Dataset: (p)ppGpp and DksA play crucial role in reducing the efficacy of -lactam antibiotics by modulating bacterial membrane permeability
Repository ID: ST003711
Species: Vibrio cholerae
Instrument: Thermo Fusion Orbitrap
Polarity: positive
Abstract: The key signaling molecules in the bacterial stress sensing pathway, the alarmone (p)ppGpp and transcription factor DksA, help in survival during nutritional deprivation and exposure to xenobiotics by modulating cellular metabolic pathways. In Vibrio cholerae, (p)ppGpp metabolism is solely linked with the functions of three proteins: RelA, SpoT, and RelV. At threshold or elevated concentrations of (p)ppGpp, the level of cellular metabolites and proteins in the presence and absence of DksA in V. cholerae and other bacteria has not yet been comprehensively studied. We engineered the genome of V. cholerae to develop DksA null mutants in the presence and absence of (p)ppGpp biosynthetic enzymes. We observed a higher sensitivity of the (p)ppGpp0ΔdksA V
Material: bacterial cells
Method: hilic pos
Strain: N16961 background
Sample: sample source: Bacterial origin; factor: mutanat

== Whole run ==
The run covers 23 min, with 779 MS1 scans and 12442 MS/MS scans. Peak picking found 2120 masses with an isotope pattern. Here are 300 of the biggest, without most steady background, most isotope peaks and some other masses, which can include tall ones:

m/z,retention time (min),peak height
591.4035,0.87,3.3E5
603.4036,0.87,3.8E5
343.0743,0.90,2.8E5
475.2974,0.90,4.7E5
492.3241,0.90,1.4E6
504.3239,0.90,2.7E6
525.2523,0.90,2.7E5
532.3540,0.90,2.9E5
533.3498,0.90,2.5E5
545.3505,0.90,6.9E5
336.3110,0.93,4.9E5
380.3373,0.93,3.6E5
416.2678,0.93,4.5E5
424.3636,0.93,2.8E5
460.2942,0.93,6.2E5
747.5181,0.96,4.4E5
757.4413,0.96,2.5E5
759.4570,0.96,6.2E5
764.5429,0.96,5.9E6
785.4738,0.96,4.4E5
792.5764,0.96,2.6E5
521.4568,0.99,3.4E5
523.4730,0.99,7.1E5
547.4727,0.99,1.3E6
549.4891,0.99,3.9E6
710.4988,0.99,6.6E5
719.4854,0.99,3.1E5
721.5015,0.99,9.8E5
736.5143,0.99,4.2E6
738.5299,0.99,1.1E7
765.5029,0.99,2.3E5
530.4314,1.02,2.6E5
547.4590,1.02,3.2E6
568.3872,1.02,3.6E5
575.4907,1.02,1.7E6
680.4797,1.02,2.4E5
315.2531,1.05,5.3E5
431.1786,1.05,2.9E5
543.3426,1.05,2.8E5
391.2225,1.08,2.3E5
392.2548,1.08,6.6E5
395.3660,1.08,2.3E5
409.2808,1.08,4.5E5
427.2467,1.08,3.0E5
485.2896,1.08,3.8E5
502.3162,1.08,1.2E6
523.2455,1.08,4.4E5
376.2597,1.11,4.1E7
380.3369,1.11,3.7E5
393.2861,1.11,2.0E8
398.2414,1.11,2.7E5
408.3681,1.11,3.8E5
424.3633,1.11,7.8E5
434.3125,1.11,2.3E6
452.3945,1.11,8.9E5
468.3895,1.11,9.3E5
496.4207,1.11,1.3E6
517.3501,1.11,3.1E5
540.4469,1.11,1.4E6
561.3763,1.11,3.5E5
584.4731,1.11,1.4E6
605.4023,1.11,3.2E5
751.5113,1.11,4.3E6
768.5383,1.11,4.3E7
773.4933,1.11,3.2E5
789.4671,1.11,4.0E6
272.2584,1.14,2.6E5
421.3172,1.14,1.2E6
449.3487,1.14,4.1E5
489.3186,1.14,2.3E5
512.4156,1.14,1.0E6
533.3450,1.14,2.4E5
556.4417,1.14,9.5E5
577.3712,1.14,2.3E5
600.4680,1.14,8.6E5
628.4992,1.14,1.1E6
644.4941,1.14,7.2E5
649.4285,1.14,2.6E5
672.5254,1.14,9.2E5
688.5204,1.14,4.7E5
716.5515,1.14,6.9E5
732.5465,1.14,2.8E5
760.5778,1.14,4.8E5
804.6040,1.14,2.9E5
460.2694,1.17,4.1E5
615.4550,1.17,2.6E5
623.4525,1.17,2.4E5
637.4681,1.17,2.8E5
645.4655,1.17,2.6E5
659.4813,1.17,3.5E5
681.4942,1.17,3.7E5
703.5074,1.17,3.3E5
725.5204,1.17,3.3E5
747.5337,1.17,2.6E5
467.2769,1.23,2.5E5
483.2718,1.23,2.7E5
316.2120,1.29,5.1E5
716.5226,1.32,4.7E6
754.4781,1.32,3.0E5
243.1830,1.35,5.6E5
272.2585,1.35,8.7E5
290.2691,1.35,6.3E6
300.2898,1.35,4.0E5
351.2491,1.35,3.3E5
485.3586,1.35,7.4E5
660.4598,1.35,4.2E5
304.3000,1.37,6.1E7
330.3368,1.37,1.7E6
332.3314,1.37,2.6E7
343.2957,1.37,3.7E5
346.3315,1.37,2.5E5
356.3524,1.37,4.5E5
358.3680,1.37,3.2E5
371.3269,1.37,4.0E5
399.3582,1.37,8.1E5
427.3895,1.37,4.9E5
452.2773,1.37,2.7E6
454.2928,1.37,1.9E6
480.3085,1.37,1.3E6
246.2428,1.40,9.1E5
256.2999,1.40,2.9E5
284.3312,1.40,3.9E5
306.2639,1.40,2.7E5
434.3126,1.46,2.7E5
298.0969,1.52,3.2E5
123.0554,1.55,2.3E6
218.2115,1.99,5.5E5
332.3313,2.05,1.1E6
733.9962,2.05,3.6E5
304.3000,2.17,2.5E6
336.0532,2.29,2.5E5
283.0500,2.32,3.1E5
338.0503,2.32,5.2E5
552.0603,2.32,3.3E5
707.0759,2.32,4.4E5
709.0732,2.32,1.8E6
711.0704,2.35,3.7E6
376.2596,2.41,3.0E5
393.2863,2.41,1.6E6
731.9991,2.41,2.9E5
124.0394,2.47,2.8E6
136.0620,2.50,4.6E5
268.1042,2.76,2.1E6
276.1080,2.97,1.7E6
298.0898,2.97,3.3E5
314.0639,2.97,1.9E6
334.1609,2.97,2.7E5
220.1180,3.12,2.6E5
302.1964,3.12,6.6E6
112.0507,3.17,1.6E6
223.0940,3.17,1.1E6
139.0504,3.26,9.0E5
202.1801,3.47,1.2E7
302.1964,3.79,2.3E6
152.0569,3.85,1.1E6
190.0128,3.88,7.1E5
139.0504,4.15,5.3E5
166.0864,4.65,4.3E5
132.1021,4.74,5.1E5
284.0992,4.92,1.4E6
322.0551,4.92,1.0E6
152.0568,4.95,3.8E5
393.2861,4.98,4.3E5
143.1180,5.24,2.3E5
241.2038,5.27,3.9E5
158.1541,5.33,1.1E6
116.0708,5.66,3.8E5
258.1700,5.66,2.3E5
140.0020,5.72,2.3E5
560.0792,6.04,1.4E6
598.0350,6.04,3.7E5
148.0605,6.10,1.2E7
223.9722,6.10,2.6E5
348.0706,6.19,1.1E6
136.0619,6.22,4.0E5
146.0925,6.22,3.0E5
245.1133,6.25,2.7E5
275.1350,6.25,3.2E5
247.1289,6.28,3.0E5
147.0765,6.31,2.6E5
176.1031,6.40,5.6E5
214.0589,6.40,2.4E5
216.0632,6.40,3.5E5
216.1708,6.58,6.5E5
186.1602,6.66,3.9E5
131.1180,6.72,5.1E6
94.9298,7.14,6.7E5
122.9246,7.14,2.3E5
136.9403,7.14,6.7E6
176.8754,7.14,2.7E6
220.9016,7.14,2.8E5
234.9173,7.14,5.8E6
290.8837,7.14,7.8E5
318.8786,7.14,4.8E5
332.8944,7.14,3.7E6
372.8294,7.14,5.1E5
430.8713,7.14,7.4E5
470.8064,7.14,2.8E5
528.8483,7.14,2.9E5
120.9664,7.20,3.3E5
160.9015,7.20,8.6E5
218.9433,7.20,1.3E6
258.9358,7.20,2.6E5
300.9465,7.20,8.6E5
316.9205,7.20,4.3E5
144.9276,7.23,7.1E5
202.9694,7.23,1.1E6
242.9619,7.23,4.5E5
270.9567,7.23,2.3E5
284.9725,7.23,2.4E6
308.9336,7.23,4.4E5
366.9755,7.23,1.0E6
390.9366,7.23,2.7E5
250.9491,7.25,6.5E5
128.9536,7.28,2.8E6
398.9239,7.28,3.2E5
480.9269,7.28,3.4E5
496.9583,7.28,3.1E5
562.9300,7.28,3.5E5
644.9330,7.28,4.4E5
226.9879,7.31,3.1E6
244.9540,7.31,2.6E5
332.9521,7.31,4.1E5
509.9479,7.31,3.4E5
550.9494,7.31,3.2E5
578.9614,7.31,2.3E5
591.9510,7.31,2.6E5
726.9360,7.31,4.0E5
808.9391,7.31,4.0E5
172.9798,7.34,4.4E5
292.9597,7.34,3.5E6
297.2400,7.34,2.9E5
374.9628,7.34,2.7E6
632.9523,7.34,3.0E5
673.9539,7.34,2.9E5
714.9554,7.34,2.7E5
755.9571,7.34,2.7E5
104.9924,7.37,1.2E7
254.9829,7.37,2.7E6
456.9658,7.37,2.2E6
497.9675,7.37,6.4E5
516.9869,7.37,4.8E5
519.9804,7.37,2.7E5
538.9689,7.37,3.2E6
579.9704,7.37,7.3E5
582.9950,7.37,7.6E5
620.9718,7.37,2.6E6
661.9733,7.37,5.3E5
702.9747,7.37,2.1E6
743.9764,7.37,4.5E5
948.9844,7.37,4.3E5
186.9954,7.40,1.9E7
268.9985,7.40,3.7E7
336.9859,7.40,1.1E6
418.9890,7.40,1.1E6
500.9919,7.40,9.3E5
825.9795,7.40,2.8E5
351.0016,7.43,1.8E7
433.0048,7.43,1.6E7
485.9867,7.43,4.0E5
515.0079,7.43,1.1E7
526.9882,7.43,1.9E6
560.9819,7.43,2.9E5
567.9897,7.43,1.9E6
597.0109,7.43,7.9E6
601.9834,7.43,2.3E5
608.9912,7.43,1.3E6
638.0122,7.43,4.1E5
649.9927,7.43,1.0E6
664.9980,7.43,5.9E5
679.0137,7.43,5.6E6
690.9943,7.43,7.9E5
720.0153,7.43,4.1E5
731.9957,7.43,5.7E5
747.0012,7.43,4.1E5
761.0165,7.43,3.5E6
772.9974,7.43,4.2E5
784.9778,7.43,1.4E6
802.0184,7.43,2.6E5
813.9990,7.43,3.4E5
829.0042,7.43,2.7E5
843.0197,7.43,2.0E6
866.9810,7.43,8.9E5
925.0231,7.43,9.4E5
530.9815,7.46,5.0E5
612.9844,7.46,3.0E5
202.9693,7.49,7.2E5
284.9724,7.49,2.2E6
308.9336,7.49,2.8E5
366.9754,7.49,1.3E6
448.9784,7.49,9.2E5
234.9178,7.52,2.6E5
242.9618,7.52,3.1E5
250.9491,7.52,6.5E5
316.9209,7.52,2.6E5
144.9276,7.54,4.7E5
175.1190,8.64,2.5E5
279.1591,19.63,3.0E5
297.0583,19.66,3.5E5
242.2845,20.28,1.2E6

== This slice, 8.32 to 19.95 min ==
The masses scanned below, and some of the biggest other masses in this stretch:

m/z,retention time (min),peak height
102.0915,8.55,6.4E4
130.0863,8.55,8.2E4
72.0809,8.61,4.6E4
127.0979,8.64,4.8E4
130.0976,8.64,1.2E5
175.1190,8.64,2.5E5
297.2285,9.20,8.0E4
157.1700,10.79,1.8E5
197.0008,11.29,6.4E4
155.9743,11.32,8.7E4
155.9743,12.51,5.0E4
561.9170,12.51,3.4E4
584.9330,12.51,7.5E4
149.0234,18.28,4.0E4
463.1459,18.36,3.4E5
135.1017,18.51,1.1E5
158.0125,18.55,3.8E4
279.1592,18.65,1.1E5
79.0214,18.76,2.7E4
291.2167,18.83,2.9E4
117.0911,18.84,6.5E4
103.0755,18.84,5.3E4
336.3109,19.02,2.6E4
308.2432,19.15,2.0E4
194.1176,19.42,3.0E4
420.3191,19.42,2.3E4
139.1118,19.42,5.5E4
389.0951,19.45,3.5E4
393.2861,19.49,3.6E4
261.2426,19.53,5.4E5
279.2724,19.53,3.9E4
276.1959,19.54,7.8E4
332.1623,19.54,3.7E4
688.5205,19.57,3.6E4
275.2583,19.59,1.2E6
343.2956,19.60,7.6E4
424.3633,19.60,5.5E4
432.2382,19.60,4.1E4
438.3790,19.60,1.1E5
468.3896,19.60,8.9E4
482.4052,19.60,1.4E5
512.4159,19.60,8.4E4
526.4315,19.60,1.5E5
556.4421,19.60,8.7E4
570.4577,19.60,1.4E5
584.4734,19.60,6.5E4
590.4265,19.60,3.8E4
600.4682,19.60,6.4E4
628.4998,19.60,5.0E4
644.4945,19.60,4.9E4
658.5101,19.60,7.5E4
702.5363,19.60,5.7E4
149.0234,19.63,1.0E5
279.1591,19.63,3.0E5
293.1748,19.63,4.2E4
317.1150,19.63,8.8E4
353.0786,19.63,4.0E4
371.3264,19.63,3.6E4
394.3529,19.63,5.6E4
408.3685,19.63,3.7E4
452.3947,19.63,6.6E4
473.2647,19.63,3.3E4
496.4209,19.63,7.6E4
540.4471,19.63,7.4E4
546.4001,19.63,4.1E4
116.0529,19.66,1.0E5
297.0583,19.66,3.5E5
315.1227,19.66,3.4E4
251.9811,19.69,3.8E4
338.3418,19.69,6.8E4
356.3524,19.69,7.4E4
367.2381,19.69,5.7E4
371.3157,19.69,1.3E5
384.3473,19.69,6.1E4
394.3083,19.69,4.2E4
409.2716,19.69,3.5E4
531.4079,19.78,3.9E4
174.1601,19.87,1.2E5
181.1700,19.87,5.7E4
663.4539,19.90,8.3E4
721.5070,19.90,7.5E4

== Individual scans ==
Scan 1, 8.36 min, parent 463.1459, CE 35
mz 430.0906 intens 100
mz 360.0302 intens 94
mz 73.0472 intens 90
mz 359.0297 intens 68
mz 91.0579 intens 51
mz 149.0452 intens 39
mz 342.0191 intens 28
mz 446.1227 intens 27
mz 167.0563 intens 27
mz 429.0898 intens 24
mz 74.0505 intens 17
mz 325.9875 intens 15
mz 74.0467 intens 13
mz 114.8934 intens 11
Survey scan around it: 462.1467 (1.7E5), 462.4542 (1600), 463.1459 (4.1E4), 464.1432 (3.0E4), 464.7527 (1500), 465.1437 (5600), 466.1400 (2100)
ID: Reads as siloxane background ion.

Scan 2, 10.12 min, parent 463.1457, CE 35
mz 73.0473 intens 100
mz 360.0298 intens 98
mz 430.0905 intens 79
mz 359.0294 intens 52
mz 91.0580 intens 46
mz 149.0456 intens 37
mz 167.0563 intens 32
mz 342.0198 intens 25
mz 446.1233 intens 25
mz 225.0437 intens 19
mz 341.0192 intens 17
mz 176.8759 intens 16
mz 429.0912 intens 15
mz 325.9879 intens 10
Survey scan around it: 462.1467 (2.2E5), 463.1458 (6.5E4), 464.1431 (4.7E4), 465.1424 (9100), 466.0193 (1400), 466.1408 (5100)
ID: Reads as siloxane background ion.

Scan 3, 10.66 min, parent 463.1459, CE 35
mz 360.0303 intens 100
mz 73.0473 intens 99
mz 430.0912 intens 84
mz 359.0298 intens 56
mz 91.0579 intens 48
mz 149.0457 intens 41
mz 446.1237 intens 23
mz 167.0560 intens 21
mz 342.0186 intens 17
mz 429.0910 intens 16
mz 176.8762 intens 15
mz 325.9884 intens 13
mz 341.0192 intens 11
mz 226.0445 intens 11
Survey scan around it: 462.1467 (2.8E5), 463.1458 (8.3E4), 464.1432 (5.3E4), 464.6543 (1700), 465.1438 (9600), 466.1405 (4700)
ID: Reads as siloxane background ion.

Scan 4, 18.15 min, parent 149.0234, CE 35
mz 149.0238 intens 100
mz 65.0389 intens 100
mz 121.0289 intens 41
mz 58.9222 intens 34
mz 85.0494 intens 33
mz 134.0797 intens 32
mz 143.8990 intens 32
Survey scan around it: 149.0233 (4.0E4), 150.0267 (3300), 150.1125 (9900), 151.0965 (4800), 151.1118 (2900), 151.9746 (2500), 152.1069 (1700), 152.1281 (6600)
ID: The ion is C8H5O3+.
Peak formulas, by exact mass:
  m/z 65.0389 C5H5+
  m/z 121.0289 C7H5O2+
  m/z 149.0238 precursor

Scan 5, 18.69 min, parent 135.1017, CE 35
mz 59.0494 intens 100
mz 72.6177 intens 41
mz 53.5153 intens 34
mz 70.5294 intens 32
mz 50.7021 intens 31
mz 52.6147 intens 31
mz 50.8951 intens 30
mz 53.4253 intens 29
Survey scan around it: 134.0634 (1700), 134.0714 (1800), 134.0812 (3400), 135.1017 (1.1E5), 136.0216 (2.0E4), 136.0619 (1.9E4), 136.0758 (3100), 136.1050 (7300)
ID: The ion is C6H15O3+. This scan alone may not settle the call. Some main peaks are unassigned, so the spectrum may be mixed.

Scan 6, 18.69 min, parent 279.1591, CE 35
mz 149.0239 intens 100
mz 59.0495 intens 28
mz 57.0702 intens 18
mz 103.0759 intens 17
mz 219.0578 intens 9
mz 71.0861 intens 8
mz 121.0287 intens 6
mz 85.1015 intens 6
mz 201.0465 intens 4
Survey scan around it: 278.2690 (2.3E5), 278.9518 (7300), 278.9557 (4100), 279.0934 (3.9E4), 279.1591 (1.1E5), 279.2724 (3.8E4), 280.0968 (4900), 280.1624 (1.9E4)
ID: C16H23O4+; most likely C16H22O4 as [M+H]+. No structure assigned. Likely class: Benzene and substituted derivatives.
Ranked candidates for C16H22O4 [M+H]+:
  0.28 Dibutyl phthalate, CCCCOC(=O)c1ccccc1C(=O)OCCCC
  0.10 Octyl hydrogen phthalate, CCCCCCCCOC(=O)c1ccccc1C(=O)O
  0.07 Diisobutyl phthalate, CC(C)COC(=O)c1ccccc1C(=O)OCC(C)C
  0.55 none of these
Peak formulas, by exact mass:
  m/z 57.0702 C4H9+
  m/z 59.0495 C3H7O+
  m/z 71.0861 C5H11+
  m/z 85.1015 C6H13+
  m/z 103.0759 C5H11O2+
  m/z 121.0287 C7H5O2+
  m/z 149.0239 C8H5O3+

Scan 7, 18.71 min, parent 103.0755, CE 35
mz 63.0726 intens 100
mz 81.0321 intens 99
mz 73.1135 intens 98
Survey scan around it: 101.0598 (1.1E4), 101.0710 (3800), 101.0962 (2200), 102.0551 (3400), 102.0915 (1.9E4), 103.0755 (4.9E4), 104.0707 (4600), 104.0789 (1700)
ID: Tentative composition C5H11O2+. This scan alone may not settle the call. Some main peaks are unassigned, so the spectrum may be mixed.

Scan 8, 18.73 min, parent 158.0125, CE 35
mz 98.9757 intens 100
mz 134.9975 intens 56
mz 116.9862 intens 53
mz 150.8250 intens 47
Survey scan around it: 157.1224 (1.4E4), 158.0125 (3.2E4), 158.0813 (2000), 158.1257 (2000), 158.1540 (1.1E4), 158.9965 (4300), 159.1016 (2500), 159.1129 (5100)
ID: Reads as inorganic or metal-containing ion.

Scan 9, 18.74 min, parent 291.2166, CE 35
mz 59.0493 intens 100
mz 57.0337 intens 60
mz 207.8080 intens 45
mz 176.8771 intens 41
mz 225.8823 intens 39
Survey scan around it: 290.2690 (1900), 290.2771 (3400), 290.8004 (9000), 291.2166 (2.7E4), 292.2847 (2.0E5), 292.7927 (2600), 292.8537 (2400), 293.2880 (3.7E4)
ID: Tentative composition C15H31O5+.
Peak formulas, by exact mass:
  m/z 57.0337 C3H5O+
  m/z 59.0493 C3H7O+

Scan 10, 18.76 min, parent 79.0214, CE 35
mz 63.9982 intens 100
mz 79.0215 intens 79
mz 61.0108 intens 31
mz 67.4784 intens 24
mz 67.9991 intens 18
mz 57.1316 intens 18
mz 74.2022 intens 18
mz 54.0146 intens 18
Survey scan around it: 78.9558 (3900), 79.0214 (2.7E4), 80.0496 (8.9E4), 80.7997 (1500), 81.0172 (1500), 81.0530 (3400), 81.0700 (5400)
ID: Tentatively Dimethyl sulfoxide, C[S+](C)[O-] or a related isomer (C2H6OS, [M+H]+).
Ranked candidates for C2H6OS [M+H]+:
  0.34 Dimethyl sulfoxide, C[S+](C)[O-]
  0.20 2-Mercaptoethanol, OCCS
  0.03 1-sulfanylethanol, CC(O)S
  0.43 none of these
Peak formulas, by exact mass:
  m/z 61.0108 C2H5S+
  m/z 79.0215 precursor

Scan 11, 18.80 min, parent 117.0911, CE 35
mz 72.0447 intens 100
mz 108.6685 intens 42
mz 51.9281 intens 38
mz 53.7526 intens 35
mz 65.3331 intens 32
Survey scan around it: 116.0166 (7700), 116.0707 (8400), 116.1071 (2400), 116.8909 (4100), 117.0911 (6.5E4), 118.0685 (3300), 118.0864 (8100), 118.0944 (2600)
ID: The ion is C6H13O2+. This scan alone may not settle the call. Some main peaks are unassigned, so the spectrum may be mixed.

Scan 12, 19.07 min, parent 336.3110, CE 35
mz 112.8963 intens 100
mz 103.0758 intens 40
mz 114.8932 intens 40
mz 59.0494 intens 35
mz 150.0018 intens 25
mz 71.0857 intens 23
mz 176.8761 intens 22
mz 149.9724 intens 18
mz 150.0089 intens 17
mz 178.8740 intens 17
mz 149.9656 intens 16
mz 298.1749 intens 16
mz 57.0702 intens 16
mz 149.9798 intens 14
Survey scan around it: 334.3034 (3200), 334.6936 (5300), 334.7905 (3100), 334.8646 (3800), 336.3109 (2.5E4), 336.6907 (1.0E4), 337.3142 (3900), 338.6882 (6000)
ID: C18H42NO4+; most likely C18H38O4 as [M+NH4]+. No structure assigned. Some main peaks are unassigned, so the spectrum may be mixed.

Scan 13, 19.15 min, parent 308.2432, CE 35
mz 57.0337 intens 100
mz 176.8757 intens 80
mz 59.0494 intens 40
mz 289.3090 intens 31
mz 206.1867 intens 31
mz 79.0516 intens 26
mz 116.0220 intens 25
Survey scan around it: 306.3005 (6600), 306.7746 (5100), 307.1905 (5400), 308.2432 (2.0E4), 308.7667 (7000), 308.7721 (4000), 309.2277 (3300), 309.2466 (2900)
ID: Tentative composition C15H34NO5+. Another ion of the same compound would help confirm this.

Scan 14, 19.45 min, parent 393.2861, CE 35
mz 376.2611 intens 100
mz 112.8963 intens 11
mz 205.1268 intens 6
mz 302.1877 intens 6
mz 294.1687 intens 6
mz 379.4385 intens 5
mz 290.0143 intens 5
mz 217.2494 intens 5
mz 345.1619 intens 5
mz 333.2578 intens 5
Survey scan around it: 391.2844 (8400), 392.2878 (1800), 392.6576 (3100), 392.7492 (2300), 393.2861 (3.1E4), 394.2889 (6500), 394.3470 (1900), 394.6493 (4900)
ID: Tentative composition C21H37N4O3+. This scan alone may not settle the call.
Peak formulas, by exact mass:
  m/z 376.2611 C21H34N3O3+

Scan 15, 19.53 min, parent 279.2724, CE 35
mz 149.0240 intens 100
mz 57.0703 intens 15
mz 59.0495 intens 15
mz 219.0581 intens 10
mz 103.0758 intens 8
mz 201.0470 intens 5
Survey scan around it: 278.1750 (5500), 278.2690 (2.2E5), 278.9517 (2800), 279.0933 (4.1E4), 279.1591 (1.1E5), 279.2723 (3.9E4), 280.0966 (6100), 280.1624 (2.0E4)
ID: The ion is C15H36NO3+. The selected precursor is its M+1 isotope peak. The spectrum may be mixed.

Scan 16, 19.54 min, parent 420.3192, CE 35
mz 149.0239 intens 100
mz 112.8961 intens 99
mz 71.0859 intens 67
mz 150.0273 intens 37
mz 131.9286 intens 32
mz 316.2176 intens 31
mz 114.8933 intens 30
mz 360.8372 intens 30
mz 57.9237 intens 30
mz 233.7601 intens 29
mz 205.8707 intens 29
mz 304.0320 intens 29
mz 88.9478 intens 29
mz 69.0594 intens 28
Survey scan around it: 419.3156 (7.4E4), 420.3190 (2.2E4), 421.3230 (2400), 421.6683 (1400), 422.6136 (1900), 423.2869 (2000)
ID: The ion is C26H43O4+. The selected precursor is its M+1 isotope peak.

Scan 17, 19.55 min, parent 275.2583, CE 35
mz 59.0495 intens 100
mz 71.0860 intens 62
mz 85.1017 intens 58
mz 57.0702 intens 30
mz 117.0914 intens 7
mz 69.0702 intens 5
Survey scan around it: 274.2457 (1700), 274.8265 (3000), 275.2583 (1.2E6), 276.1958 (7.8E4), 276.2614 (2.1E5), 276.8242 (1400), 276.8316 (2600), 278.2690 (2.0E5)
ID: C16H35O3+; most likely C16H34O3 as [M+H]+. No structure assigned.
Ranked candidates for C16H34O3 [M+H]+:
  0.11 1-(1-decoxypropan-2-yloxy)propan-2-ol, CCCCCCCCCCOCC(C)OCC(C)O
  0.08 CC(C)CCCC(C)CCOCC(C)OCC(C)O (in silico)
  0.81 none of these
Peak formulas, by exact mass:
  m/z 57.0702 C4H9+
  m/z 59.0495 C3H7O+
  m/z 69.0702 C5H9+
  m/z 71.0860 C5H11+
  m/z 85.1017 C6H13+
  m/z 117.0914 C6H13O2+

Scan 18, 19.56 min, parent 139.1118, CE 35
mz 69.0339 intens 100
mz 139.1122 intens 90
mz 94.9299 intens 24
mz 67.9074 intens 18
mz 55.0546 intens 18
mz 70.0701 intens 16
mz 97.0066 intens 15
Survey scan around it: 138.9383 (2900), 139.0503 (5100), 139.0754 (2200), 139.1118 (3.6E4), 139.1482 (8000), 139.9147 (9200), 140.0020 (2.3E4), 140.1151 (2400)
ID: The ion is C9H15O+.
Ranked candidates for C9H14O [M+H]+:
  0.16 Isophorone, CC1=CC(=O)CC(C)(C)C1
  0.84 none of these
Peak formulas, by exact mass:
  m/z 55.0546 C4H7+
  m/z 69.0339 C4H5O+
  m/z 139.1122 precursor

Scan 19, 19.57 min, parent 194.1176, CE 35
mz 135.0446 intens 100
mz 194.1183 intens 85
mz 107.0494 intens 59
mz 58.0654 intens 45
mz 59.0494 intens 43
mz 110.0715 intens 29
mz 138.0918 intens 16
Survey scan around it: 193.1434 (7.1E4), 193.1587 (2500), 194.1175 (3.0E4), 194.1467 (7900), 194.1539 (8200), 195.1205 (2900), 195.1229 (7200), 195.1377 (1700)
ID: The ion is C11H16NO2+.
Ranked candidates for C11H16NO2 [M]+:
  0.33 (4-carboxyphenyl)methyl-trimethylazanium, C[N+](C)(C)Cc1ccc(C(=O)O)cc1
  0.67 none of these
Peak formulas, by exact mass:
  m/z 58.0654 C3H8N+
  m/z 59.0494 C3H7O+
  m/z 107.0494 C7H7O+
  m/z 135.0446 C8H7O2+
  m/z 138.0918 C8H12NO+
  m/z 194.1183 precursor

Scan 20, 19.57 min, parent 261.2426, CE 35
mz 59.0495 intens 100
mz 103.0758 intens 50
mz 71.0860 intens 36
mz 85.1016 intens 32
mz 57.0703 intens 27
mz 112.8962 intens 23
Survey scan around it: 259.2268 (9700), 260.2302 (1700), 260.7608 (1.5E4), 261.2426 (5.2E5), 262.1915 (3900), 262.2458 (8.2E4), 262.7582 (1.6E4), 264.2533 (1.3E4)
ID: C15H33O3+; most likely C15H32O3 as [M+H]+. No structure assigned. Likely class: Organooxygen compounds.
Ranked candidates for C15H32O3 [M+H]+:
  0.45 1-[2-(2-methoxyethoxy)ethoxy]decane, CCCCCCCCCCOCCOCCOC
  0.55 none of these
Peak formulas, by exact mass:
  m/z 57.0703 C4H9+
  m/z 59.0495 C3H7O+
  m/z 71.0860 C5H11+
  m/z 85.1016 C6H13+
  m/z 103.0758 C5H11O2+

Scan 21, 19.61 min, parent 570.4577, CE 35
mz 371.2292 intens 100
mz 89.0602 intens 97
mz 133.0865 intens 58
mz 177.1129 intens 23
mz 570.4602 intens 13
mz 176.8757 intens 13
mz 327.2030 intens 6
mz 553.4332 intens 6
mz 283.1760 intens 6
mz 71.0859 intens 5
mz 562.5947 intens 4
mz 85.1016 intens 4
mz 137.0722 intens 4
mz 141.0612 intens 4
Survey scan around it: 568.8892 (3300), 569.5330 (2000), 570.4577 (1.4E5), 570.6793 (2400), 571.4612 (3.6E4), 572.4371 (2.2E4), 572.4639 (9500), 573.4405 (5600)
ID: C29H64NO9+; most likely C29H60O9 as [M+NH4]+. No structure assigned.
Ranked candidates for C29H60O9 [M+NH4]+:
  0.23 CCCCCCCCCCCC(C)OCCOCCOCCOCCOCCOCCOCCOCCO
  0.06 CCCCCCCCCCCCCOCCOCCOCCOCCOCCOCCOCCOCCO
  0.03 CCCCCCC(CCCCCC)OCCOCCOCCOCCOCCOCCOCCOCCO (in silico)
  0.68 none of these
Peak formulas, by exact mass:
  m/z 71.0859 C5H11+
  m/z 85.1016 C6H13+
  m/z 89.0602 C4H9O2+
  m/z 133.0865 C6H13O3+
  m/z 177.1129 C8H17O4+
  m/z 283.1760 C12H27O7+
  m/z 327.2030 C14H31O8+
  m/z 371.2292 C16H35O9+
  m/z 553.4332 C29H61O9+
  m/z 570.4602 precursor

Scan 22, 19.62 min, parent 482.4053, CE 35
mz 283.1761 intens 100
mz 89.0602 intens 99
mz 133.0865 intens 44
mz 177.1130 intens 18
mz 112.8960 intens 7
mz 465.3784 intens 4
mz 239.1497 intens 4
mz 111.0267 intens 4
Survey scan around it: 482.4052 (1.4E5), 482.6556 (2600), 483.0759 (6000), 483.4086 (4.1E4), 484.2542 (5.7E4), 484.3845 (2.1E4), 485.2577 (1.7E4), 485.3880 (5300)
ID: C25H56NO7+; most likely C25H52O7 as [M+NH4]+. No structure assigned.
Ranked candidates for C25H52O7 [M+NH4]+:
  0.28 CCCCCCCCCCCCCOCCOCCOCCOCCOCCOCCO
  0.06 CCCCCCCCCCCC(C)OCCOCCOCCOCCOCCOCCO (in silico)
  0.66 none of these
Peak formulas, by exact mass:
  m/z 239.1497 C10H23O6+
  m/z 283.1761 C12H27O7+

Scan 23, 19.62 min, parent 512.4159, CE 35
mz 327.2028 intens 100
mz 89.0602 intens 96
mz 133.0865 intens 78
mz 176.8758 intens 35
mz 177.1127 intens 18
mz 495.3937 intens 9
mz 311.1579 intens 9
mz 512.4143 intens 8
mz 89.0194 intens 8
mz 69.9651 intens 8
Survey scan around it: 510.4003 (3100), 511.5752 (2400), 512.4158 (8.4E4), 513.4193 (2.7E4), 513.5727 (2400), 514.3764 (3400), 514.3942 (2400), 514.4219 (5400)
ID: C26H58NO8+; most likely C26H54O8 as [M+NH4]+. No structure assigned.
Peak formulas, by exact mass:
  m/z 89.0602 C4H9O2+
  m/z 133.0865 C6H13O3+
  m/z 177.1127 C8H17O4+
  m/z 327.2028 C14H31O8+
  m/z 512.4143 precursor

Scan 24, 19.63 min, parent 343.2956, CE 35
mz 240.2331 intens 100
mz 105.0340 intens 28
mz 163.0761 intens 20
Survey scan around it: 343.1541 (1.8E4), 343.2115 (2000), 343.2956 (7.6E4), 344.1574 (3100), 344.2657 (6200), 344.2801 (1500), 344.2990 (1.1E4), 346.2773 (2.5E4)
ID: The ion is C19H39N2O3+. Likely class: Carboxylic acids and derivatives.
Peak formulas, by exact mass:
  m/z 105.0340 C7H5O+
  m/z 163.0761 C10H11O2+
  m/z 240.2331 C15H30NO+

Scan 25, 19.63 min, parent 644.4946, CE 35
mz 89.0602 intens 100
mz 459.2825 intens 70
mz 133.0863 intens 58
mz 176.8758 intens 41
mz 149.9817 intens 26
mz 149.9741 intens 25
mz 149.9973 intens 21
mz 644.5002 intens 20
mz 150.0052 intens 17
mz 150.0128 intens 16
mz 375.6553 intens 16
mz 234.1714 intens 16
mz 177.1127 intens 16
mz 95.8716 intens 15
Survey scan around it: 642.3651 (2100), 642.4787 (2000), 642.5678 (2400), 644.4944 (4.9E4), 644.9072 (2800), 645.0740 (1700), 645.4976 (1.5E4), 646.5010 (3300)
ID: C32H70NO11+; most likely C32H66O11 as [M+NH4]+. No structure assigned.

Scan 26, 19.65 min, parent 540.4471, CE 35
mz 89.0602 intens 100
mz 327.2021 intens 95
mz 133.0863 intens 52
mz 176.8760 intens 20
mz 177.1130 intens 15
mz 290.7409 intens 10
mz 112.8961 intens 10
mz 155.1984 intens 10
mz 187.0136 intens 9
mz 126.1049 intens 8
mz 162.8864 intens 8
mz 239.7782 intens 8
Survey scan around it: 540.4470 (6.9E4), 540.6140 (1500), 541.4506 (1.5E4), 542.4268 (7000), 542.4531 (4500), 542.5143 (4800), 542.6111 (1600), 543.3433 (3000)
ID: C28H62NO8+; most likely C28H58O8 as [M+NH4]+. No structure assigned.
Ranked candidates for C28H58O8 [M+NH4]+:
  0.58 CCCCCCCCCCCCCCOCCOCCOCCOCCOCCOCCOCCO
  0.42 none of these
Peak formulas, by exact mass:
  m/z 327.2021 C14H31O8+

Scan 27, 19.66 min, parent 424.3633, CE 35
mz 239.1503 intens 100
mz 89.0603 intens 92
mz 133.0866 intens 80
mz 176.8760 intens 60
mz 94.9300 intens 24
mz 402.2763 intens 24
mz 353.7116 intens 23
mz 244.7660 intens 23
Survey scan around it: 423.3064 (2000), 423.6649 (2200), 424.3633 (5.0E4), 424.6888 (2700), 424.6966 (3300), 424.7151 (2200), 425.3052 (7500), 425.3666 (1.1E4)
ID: Tentatively Laureth-5, CCCCCCCCCCCCOCCOCCOCCOCCOCCO or a related isomer (C22H46O6, [M+NH4]+). Likely class: Organooxygen compounds.
Peak formulas, by exact mass:
  m/z 239.1503 C10H23O6+

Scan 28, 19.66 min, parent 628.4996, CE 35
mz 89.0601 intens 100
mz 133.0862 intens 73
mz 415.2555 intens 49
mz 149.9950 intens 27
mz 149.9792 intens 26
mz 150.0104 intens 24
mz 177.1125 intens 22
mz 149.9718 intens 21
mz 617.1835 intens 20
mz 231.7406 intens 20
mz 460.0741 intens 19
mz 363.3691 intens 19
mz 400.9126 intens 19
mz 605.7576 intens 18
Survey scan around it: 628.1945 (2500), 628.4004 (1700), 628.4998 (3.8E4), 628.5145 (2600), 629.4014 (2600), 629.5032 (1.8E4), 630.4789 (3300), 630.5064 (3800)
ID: Tentative composition C32H70NO10+. This scan alone may not settle the call.
Ranked candidates for C32H66O10 [M+NH4]+:
  0.22 CCCCCCCCCCCCCCOCCOCCOCCOCCOCCOCCOCCOCCOCCO
  0.78 none of these
Peak formulas, by exact mass:
  m/z 89.0601 C4H9O2+
  m/z 133.0862 C6H13O3+
  m/z 177.1125 C8H17O4+
  m/z 415.2555 C18H39O10+

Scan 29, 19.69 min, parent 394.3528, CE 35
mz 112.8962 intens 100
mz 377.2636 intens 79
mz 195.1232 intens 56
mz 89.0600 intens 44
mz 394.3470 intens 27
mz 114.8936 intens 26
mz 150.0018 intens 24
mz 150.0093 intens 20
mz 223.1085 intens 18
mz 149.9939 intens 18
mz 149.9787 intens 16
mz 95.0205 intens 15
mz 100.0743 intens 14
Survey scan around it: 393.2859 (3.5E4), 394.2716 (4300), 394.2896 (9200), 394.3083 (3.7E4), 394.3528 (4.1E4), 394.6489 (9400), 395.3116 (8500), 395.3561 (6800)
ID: C21H48NO5+; most likely C21H44O5 as [M+NH4]+. No structure assigned. Some main peaks are unassigned, so the spectrum may be mixed. The spectrum may be mixed.

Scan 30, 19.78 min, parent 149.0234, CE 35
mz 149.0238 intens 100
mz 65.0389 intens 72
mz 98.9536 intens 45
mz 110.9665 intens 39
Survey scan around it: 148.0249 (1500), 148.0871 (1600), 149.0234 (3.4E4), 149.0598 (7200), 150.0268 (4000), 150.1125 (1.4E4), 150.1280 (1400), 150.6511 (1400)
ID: The ion is C8H5O3+.

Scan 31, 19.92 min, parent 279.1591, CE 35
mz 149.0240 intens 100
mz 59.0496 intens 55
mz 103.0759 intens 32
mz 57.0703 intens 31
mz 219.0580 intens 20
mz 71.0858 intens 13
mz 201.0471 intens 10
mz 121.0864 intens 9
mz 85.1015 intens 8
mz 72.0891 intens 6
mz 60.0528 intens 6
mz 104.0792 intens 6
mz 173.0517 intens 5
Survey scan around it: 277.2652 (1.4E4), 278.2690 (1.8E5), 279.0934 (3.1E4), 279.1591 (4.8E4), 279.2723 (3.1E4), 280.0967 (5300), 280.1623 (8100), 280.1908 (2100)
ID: The ion is C16H23O4+.
Ranked candidates for C16H22O4 [M+H]+:
  0.16 Octyl hydrogen phthalate, CCCCCCCCOC(=O)c1ccccc1C(=O)O
  0.06 Diisobutyl phthalate, CC(C)COC(=O)c1ccccc1C(=O)OCC(C)C
  0.05 Dibutyl phthalate, CCCCOC(=O)c1ccccc1C(=O)OCCCC
  0.73 none of these
Peak formulas, by exact mass:
  m/z 57.0703 C4H9+
  m/z 59.0496 C3H7O+
  m/z 71.0858 C5H11+
  m/z 85.1015 C6H13+
  m/z 103.0759 C5H11O2+
  m/z 121.0864 C5H13O3+
  m/z 149.0240 C8H5O3+

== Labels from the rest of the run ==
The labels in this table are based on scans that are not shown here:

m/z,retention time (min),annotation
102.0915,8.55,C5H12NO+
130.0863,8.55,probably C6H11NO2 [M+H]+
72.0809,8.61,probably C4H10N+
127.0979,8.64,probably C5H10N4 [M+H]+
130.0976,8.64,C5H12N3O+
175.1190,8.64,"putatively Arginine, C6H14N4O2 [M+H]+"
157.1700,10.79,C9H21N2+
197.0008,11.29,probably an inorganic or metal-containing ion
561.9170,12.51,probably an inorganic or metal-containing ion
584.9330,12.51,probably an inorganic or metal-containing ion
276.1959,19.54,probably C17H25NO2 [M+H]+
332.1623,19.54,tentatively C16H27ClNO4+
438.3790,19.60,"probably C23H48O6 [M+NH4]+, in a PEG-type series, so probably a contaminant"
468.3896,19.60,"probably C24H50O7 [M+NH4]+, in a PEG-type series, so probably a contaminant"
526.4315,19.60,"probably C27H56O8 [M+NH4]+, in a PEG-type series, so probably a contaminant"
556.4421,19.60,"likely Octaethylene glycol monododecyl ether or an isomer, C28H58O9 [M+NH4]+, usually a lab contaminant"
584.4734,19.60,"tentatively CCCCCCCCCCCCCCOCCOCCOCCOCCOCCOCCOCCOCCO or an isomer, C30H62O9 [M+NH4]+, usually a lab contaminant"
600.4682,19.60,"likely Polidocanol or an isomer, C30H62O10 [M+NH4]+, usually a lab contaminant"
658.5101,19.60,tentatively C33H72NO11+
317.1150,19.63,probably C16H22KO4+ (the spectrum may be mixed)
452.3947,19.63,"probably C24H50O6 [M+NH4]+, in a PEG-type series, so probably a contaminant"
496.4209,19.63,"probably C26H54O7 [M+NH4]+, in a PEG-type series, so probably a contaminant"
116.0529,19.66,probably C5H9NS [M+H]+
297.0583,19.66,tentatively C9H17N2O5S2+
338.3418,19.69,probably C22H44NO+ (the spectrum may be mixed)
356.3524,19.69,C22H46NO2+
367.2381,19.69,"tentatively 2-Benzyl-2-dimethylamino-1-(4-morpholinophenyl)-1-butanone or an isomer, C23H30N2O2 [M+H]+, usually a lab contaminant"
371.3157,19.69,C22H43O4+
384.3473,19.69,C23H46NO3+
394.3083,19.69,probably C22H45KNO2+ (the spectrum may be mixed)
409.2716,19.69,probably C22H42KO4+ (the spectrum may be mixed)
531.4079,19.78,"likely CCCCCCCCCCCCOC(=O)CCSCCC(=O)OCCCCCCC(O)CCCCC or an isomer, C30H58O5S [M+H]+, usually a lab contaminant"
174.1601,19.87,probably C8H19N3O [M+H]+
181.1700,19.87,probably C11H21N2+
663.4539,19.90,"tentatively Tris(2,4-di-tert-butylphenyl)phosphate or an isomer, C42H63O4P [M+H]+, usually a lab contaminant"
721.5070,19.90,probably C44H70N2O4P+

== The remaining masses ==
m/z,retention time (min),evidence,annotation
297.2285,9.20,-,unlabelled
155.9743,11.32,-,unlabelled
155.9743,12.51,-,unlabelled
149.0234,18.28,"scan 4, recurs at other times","C8H5O3+ (perhaps background, or a peak's tail)"
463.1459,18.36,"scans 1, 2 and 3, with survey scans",probably an isotope peak of 462.1469
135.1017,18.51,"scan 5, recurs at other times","probably C6H15O3+ (the spectrum may be mixed) (perhaps background, or a peak's tail)"
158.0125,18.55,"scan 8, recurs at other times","probably an inorganic or metal-containing ion (perhaps background, or a peak's tail)"
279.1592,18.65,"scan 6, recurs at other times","probably C16H22O4 [M+H]+ (perhaps background, or a peak's tail)"
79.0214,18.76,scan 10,"tentatively Dimethyl sulfoxide or an isomer, C2H6OS [M+H]+, usually a lab contaminant"
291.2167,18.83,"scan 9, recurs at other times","tentatively C15H31O5+ (perhaps background, or a peak's tail)"
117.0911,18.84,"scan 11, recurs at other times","probably C6H13O2+ (the spectrum may be mixed) (perhaps background, or a peak's tail)"
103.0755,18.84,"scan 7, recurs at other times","tentatively C5H11O2+ (the spectrum may be mixed) (perhaps background, or a peak's tail)"
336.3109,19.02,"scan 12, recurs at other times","probably C18H38O4 [M+NH4]+ (the spectrum may be mixed) (perhaps background, or a peak's tail)"
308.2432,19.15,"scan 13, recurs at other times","tentatively C15H34NO5+ (perhaps background, or a peak's tail)"
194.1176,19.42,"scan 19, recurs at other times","C11H16NO2+ (perhaps background, or a peak's tail)"
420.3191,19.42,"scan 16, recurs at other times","perhaps an isotope peak of C26H43O4+ (perhaps background, or a peak's tail)"
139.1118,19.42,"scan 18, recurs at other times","C9H15O+ (perhaps background, or a peak's tail)"
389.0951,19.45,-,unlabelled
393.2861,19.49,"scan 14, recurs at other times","tentatively C21H37N4O3+ (perhaps background, or a peak's tail)"
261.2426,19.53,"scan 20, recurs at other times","probably C15H32O3 [M+H]+ (perhaps background, or a peak's tail)"
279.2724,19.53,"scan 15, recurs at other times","perhaps an isotope peak of C15H36NO3+ (perhaps background, or a peak's tail)"
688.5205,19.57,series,"likely an ethoxylated polymer, one of a series 44.026 Da apart in neutral mass"
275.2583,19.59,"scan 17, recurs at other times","probably C16H34O3 [M+H]+ (perhaps background, or a peak's tail)"
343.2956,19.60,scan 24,C19H39N2O3+
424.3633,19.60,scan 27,"tentatively Laureth-5 or an isomer, C22H46O6 [M+NH4]+, usually a lab contaminant"
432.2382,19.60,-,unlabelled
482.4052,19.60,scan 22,"probably C25H52O7 [M+NH4]+, in a PEG-type series, so probably a contaminant"
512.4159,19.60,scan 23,"probably C26H54O8 [M+NH4]+, in a PEG-type series, so probably a contaminant"
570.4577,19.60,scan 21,"probably C29H60O9 [M+NH4]+, in a PEG-type series, so probably a contaminant"
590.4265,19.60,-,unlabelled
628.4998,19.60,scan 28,"tentatively C32H70NO10+, in a PEG-type series, so probably a contaminant"
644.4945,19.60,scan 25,"probably C32H66O11 [M+NH4]+, in a PEG-type series, so probably a contaminant"
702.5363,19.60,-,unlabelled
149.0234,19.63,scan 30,probably C8H5O3+
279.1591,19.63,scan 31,C16H23O4+
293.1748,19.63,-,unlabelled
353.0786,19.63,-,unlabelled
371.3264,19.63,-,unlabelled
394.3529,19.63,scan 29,"probably C21H44O5 [M+NH4]+ (the spectrum may be mixed), in a PEG-type series, so probably a contaminant"
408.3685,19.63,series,"likely an ethoxylated polymer, one of a series 44.026 Da apart in neutral mass"
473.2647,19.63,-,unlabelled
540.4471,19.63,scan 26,"probably C28H58O8 [M+NH4]+, in a PEG-type series, so probably a contaminant"
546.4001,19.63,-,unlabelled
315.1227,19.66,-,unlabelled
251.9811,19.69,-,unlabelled